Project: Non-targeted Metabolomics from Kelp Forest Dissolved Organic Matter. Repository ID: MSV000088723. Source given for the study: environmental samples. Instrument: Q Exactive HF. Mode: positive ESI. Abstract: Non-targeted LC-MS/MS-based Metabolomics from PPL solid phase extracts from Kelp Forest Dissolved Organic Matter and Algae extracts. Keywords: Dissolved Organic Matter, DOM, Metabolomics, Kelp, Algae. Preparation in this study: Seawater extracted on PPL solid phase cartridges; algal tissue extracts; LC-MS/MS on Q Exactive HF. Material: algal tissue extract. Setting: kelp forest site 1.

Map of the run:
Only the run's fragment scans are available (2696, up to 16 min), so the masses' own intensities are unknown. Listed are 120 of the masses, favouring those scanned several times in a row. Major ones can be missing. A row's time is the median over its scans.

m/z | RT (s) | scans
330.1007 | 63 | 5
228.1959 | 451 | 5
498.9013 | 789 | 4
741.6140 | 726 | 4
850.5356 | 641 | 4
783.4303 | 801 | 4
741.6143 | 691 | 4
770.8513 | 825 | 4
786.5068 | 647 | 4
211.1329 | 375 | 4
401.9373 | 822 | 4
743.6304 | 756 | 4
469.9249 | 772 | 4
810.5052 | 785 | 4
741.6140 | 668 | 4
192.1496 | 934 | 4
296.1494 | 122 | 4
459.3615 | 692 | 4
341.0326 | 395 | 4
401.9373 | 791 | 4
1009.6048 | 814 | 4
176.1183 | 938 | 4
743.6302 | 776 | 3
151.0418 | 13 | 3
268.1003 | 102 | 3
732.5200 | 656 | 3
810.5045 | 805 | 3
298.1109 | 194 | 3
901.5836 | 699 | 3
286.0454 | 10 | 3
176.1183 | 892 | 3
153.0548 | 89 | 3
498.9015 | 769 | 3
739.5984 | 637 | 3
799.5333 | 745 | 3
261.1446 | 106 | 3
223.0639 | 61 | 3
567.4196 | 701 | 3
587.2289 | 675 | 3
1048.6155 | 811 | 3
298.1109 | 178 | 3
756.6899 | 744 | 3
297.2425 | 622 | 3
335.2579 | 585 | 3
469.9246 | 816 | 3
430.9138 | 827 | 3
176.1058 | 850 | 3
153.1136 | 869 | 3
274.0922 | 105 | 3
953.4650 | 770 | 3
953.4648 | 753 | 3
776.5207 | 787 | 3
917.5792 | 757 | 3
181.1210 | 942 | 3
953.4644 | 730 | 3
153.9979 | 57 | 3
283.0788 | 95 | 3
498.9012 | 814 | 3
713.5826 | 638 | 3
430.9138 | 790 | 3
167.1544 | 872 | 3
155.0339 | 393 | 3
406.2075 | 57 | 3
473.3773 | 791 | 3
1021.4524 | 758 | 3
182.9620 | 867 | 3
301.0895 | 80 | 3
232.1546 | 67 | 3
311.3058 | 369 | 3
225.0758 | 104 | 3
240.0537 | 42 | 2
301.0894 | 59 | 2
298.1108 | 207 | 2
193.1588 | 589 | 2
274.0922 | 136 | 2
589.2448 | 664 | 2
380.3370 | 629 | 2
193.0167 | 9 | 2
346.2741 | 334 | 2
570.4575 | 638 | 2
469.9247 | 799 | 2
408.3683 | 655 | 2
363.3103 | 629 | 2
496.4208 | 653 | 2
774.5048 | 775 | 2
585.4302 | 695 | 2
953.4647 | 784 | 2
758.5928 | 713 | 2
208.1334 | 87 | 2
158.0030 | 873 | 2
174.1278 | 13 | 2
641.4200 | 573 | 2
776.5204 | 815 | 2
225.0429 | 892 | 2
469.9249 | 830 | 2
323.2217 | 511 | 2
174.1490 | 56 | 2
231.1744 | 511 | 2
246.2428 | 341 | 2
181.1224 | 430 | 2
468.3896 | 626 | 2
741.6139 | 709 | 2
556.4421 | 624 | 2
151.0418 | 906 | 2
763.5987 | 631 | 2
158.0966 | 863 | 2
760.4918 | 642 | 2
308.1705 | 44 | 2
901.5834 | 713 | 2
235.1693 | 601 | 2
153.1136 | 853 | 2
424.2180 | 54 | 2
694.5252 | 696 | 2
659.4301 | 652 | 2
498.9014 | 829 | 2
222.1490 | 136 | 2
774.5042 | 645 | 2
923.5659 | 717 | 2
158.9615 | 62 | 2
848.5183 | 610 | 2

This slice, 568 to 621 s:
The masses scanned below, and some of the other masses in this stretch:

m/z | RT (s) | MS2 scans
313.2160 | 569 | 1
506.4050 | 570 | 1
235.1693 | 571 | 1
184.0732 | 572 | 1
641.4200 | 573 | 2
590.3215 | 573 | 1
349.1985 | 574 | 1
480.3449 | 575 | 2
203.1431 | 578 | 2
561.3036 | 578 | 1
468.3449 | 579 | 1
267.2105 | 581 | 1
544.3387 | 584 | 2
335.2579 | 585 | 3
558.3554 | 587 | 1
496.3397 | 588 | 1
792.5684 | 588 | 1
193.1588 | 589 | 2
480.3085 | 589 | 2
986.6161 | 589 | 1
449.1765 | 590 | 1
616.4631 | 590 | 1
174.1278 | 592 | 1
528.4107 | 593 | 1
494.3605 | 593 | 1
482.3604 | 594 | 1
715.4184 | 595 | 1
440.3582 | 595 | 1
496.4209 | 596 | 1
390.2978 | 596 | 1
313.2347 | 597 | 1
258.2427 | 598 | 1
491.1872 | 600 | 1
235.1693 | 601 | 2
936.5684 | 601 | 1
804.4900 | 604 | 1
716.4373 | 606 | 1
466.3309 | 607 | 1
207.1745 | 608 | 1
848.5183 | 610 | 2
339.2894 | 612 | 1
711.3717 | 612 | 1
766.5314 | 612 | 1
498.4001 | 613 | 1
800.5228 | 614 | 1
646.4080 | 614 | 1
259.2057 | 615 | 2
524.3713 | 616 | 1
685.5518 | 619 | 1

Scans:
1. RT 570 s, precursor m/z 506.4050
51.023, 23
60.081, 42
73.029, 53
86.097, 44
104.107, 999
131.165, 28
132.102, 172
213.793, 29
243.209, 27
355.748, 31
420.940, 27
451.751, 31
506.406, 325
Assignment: Fragments with one fitting formula: 104.107 C5H14NO+, 73.029 C3H5O2+. Possible markers: 104.107 (choline). Formula candidates: C27H56NO7+, score 0.79.

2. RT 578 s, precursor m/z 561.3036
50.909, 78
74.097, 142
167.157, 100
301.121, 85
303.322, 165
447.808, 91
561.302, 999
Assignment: Ion formula probably C29H46NaO9+. Another ion of the same compound would help confirm this.

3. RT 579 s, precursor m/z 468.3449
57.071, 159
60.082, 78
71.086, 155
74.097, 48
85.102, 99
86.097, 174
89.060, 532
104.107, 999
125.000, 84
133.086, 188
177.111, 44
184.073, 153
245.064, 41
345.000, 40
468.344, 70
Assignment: Likely the lipid LPC O-15:0 (C23H50NO6P, [M+H]+).
Fragment ions: 57.071 C4H9+; 60.082 C3H10N+; 71.086 C5H11+; 74.097 C4H12N+; 85.102 C6H13+; 86.097 C5H12N+; 104.107 C5H14NO+; 125.000 C2H6O4P+; 184.073 C5H15NO4P+; 468.344 C23H51NO6P+ (precursor)

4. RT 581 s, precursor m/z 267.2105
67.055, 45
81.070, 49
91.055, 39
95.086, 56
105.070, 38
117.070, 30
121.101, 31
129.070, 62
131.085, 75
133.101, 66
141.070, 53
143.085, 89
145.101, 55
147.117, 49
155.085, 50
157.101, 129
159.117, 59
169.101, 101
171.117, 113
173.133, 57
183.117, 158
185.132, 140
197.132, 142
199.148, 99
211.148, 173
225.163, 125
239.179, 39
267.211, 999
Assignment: The ion is C20H27+.
Fragment ions: 67.055 C5H7+; 81.070 C6H9+ (loss of C14H18); 91.055 C7H7+ (loss of C13H20); 95.086 C7H11+ (loss of C13H16); 105.070 C8H9+ (loss of C12H18); 117.070 C9H9+ (loss of C11H18); 121.101 C9H13+ (loss of C11H14); 129.070 C10H9+ (loss of C10H18); 131.085 C10H11+ (loss of C10H16); 133.101 C10H13+ (loss of C10H14); 141.070 C11H9+ (loss of C9H18); 143.085 C11H11+ (loss of C9H16); 145.101 C11H13+ (loss of C9H14); 147.117 C11H15+ (loss of C9H12); 155.085 C12H11+ (loss of C8H16); 157.101 C12H13+ (loss of C8H14); 159.117 C12H15+ (loss of C8H12); 169.101 C13H13+ (loss of C7H14); 171.117 C13H15+ (loss of C7H12); 173.133 C13H17+ (loss of C7H10); 183.117 C14H15+ (loss of C6H12); 185.132 C14H17+ (loss of C6H10); 197.132 C15H17+ (loss of C5H10); 199.148 C15H19+ (loss of C5H8); 239.179 C18H23+ (loss of C2H4); 267.211 C20H27+ (precursor)

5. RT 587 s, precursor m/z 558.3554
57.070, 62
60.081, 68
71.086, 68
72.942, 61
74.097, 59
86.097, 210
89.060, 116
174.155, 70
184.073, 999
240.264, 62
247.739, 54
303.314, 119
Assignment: Likely the lipid LPC 21:4 (C29H52NO7P, [M+H]+).
Fragment ions: 57.070 C4H9+; 60.081 C3H10N+; 71.086 C5H11+; 74.097 C4H12N+; 86.097 C5H12N+; 184.073 C5H15NO4P+

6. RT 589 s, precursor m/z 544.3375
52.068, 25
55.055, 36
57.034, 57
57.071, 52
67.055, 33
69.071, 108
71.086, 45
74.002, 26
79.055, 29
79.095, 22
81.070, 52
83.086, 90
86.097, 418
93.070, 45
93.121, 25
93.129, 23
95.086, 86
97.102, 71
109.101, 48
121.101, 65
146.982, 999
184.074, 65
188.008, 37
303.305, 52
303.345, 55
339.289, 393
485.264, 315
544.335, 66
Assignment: Likely the lipid LPC 18:1 (C26H52NO7P, [M+Na]+).
Fragment ions: 57.034 C3H5O+; 57.071 C4H9+; 69.071 C5H9+; 71.086 C5H11+; 81.070 C6H9+; 83.086 C6H11+; 86.097 C5H12N+; 93.070 C7H9+; 95.086 C7H11+; 97.102 C7H13+; 109.101 C8H13+; 121.101 C9H13+; 146.982 C2H5NaO4P+; 303.305 C22H39+; 339.289 C21H39O3+; 485.264 C23H43NaO7P+ (loss of C3H9N); 544.335 C26H52NNaO7P+ (precursor)

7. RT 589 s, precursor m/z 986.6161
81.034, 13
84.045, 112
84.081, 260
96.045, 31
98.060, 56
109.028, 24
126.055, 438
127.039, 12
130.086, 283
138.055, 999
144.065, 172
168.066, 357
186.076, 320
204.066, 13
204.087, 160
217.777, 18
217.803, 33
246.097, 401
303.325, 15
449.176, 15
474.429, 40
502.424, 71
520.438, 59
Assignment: Fragments with one fitting formula: 144.065 C6H10NO3+, 138.055 C7H8NO2+, 130.086 C6H12NO2+, 126.055 C6H8NO2+, 98.060 C5H8NO+, 84.081 C5H10N+, 84.045 C4H6NO+. Possible markers: 84.081 (lysine or pipecolate immonium).

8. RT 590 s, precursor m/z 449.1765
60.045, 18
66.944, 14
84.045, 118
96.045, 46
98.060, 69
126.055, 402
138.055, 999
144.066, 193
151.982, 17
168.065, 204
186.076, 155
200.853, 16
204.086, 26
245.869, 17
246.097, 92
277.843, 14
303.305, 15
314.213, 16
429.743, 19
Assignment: Ion formula probably C18H29N2O11+.
Fragment ions: 84.045 C4H6NO+; 96.045 C5H6NO+; 98.060 C5H8NO+; 126.055 C6H8NO2+; 138.055 C7H8NO2+; 144.066 C6H10NO3+; 168.065 C8H10NO3+; 186.076 C8H12NO4+

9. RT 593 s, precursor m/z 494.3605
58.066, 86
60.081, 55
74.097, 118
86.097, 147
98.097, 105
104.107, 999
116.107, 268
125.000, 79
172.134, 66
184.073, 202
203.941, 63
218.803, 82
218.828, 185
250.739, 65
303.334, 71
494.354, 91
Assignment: Likely the lipid LPC O-17:1 (C25H52NO6P, [M+H]+).
Fragment ions: 58.066 C3H8N+; 60.081 C3H10N+; 74.097 C4H12N+; 86.097 C5H12N+; 98.097 C6H12N+; 104.107 C5H14NO+; 116.107 C6H14NO+; 125.000 C2H6O4P+; 172.134 C9H18NO2+; 184.073 C5H15NO4P+

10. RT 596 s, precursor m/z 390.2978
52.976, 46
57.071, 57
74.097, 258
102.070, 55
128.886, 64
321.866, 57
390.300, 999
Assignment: Fragments with one fitting formula: 74.097 C4H12N+, 57.071 C4H9+.

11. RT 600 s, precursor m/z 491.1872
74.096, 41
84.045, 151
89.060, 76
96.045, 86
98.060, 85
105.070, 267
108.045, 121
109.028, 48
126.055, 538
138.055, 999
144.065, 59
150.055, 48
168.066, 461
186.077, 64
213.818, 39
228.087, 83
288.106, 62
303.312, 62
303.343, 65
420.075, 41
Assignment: Ion formula probably C20H31N2O12+.
Fragment ions: 74.096 C4H12N+; 84.045 C4H6NO+; 89.060 C4H9O2+; 96.045 C5H6NO+; 98.060 C5H8NO+; 105.070 C8H9+; 108.045 C6H6NO+; 109.028 C6H5O2+; 126.055 C6H8NO2+; 138.055 C7H8NO2+; 144.065 C6H10NO3+; 150.055 C8H8NO2+; 168.066 C8H10NO3+; 186.077 C8H12NO4+; 228.087 C10H14NO5+

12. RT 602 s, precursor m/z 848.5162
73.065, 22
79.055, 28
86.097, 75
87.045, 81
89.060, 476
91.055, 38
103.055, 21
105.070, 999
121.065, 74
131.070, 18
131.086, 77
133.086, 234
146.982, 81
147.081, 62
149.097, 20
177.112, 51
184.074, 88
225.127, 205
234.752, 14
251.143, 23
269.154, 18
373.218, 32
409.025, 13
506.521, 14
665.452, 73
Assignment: Likely formula C46H70O13 ([M+NH4]+, ion C46H74NO13+).
Fragment ions: 87.045 C4H7O2+; 105.070 C8H9+; 121.065 C8H9O+; 131.086 C10H11+; 147.081 C10H11O+; 225.127 C16H17O+
Ranked candidates for C46H70O13 [M+NH4]+: 0.11 CC(OCCOCCOCCOCCOCCOCCOCCOCCOCCOCCOCCOCCOc1ccc(C(C)c2ccccc2)cc1)c1ccccc1 (in silico); 0.89 none of these

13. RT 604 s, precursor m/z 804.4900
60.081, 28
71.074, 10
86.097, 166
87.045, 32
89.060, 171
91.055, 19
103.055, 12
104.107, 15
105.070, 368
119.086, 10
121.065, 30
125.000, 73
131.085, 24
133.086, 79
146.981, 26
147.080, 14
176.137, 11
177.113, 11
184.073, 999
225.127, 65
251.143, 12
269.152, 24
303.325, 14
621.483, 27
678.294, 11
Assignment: Fragments with one fitting formula: 133.086 C6H13O3+, 105.070 C8H9+, 89.060 C4H9O2+, 86.097 C5H12N+. Possible markers: 89.060 (polyethylene glycol unit).

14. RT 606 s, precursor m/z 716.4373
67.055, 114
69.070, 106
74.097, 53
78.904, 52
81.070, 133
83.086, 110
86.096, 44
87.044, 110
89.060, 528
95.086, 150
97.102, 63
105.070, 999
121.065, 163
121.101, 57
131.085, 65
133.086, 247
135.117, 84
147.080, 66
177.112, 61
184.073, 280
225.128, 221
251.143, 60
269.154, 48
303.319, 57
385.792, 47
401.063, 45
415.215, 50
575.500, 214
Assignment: Ion formula probably C40H62NO10+.
Fragment ions: 67.055 C5H7+; 69.070 C5H9+; 81.070 C6H9+; 83.086 C6H11+; 87.044 C4H7O2+; 95.086 C7H11+; 97.102 C7H13+; 105.070 C8H9+; 121.065 C8H9O+; 121.101 C9H13+; 135.117 C10H15+; 147.080 C10H11O+; 225.128 C16H17O+; 269.154 C18H21O2+

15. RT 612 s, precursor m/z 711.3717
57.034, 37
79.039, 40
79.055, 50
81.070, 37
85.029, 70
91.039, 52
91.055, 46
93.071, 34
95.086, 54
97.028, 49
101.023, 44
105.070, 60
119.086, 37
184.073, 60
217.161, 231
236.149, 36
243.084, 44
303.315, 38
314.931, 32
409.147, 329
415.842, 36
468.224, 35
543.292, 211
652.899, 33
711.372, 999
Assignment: Fragments with one fitting formula: 119.086 C9H11+, 105.070 C8H9+, 101.023 C4H5O3+, 95.086 C7H11+, 93.071 C7H9+, 91.055 C7H7+, 91.039 C3H7O3+, 85.029 C4H5O2+, 81.070 C6H9+, 79.055 C6H7+, 79.039 C2H7O3+.

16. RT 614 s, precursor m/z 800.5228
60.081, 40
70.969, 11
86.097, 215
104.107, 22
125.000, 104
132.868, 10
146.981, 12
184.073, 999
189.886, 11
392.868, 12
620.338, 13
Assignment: Ion formula probably C44H76NNaO8P+. Likely class: Glycerophospholipids.
Fragment ions: 86.097 C5H12N+

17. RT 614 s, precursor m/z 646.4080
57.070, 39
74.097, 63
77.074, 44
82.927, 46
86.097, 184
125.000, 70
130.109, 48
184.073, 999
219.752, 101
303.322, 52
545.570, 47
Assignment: Fragments with one fitting formula: 86.097 C5H12N+, 74.097 C4H12N+. Formula candidates: C33H61NO9P+, score 0.41.

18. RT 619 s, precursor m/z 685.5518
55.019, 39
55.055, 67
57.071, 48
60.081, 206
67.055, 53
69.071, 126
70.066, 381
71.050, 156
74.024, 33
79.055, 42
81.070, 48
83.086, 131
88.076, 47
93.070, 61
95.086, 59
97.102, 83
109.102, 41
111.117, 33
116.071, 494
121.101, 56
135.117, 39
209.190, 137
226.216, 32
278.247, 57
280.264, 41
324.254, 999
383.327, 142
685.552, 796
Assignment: Ion formula probably C42H73N2O5+.
Fragment ions: 55.055 C4H7+; 57.071 C4H9+; 60.081 C3H10N+; 67.055 C5H7+; 69.071 C5H9+; 70.066 C4H8N+; 71.050 C4H7O+; 79.055 C6H7+; 81.070 C6H9+; 83.086 C6H11+; 88.076 C4H10NO+; 93.070 C7H9+; 95.086 C7H11+; 97.102 C7H13+; 109.102 C8H13+; 116.071 C5H10NO2+; 121.101 C9H13+; 209.190 C14H25O+; 280.264 C18H34NO+; 324.254 C19H34NO3+; 383.327 C22H43N2O3+; 685.552 C42H73N2O5+ (precursor)
Ranked candidates for C42H72N2O5 [M+H]+: 0.19 CCC=CCC=CCC=CCC=CCC=CCCCCCCCC(=O)OC(CCCCCC)CCCCCC(=O)NC(CCCN)C(=O)O; 0.11 CCC=CCC=CCC=CCC=CCC=CCCCC(=O)OC(CCCCCCCC)CCCCCCCC(=O)NC(CCCN)C(=O)O; 0.09 CCC=CCC=CCC=CCC=CCC=CCCCCCC(=O)OC(CCCCCCC)CCCCCCC(=O)NC(CCCN)C(=O)O; 0.09 CCC=CCC=CCC=CCC=CCC=CCCCCCCCCCC(=O)OC(CCCC)CCCCCC(=O)NC(CCCN)C(=O)O; 0.03 CCC=CCC=CCC=CCC=CCC=CCC(=O)OC(CCCCCCCCCC)CCCCCCCC(=O)NC(CCCN)C(=O)O; 0.49 none of these

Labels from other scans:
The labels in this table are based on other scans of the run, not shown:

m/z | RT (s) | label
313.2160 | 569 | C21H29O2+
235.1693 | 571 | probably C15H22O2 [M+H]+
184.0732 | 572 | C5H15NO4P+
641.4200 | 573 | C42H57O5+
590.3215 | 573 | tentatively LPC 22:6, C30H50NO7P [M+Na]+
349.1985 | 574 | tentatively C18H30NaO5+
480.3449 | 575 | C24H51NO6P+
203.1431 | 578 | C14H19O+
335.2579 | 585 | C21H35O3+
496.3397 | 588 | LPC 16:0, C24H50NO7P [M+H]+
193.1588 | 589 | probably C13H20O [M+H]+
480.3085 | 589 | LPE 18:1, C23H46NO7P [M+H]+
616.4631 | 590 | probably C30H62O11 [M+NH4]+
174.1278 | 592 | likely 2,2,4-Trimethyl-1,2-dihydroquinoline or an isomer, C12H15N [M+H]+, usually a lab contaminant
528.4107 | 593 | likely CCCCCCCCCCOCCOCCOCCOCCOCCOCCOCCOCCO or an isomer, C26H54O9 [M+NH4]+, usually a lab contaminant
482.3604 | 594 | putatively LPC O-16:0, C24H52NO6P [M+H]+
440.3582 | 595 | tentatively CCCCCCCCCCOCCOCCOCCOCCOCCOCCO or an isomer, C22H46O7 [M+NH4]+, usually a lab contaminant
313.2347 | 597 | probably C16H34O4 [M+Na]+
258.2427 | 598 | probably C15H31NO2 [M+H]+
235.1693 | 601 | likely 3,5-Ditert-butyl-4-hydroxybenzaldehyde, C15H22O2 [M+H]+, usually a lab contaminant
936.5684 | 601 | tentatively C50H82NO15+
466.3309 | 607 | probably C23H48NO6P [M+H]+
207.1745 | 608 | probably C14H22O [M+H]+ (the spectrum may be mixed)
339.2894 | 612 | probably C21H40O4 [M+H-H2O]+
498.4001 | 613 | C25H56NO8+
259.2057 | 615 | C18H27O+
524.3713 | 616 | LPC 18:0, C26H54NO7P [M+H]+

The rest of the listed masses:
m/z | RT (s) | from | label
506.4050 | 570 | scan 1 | unknown
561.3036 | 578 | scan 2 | tentatively C29H46NaO9+
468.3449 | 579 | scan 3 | likely LPC O-15:0, C23H50NO6P [M+H]+
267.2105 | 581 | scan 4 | C20H27+
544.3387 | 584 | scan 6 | likely LPC 18:1, C26H52NO7P [M+Na]+
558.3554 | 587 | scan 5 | likely LPC 21:4, C29H52NO7P [M+H]+
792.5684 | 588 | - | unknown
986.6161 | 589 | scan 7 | unknown
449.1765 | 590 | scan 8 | tentatively C18H29N2O11+
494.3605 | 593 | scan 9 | likely LPC O-17:1, C25H52NO6P [M+H]+
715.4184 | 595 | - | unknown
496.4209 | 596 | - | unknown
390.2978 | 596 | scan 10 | unknown
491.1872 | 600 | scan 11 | tentatively C20H31N2O12+
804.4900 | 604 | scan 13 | unknown
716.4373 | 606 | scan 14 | tentatively C40H62NO10+
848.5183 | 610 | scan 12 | probably C46H70O13 [M+NH4]+
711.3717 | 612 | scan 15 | unknown
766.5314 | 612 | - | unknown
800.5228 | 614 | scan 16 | tentatively C44H76NNaO8P+
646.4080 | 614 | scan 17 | unknown
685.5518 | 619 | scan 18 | tentatively C42H73N2O5+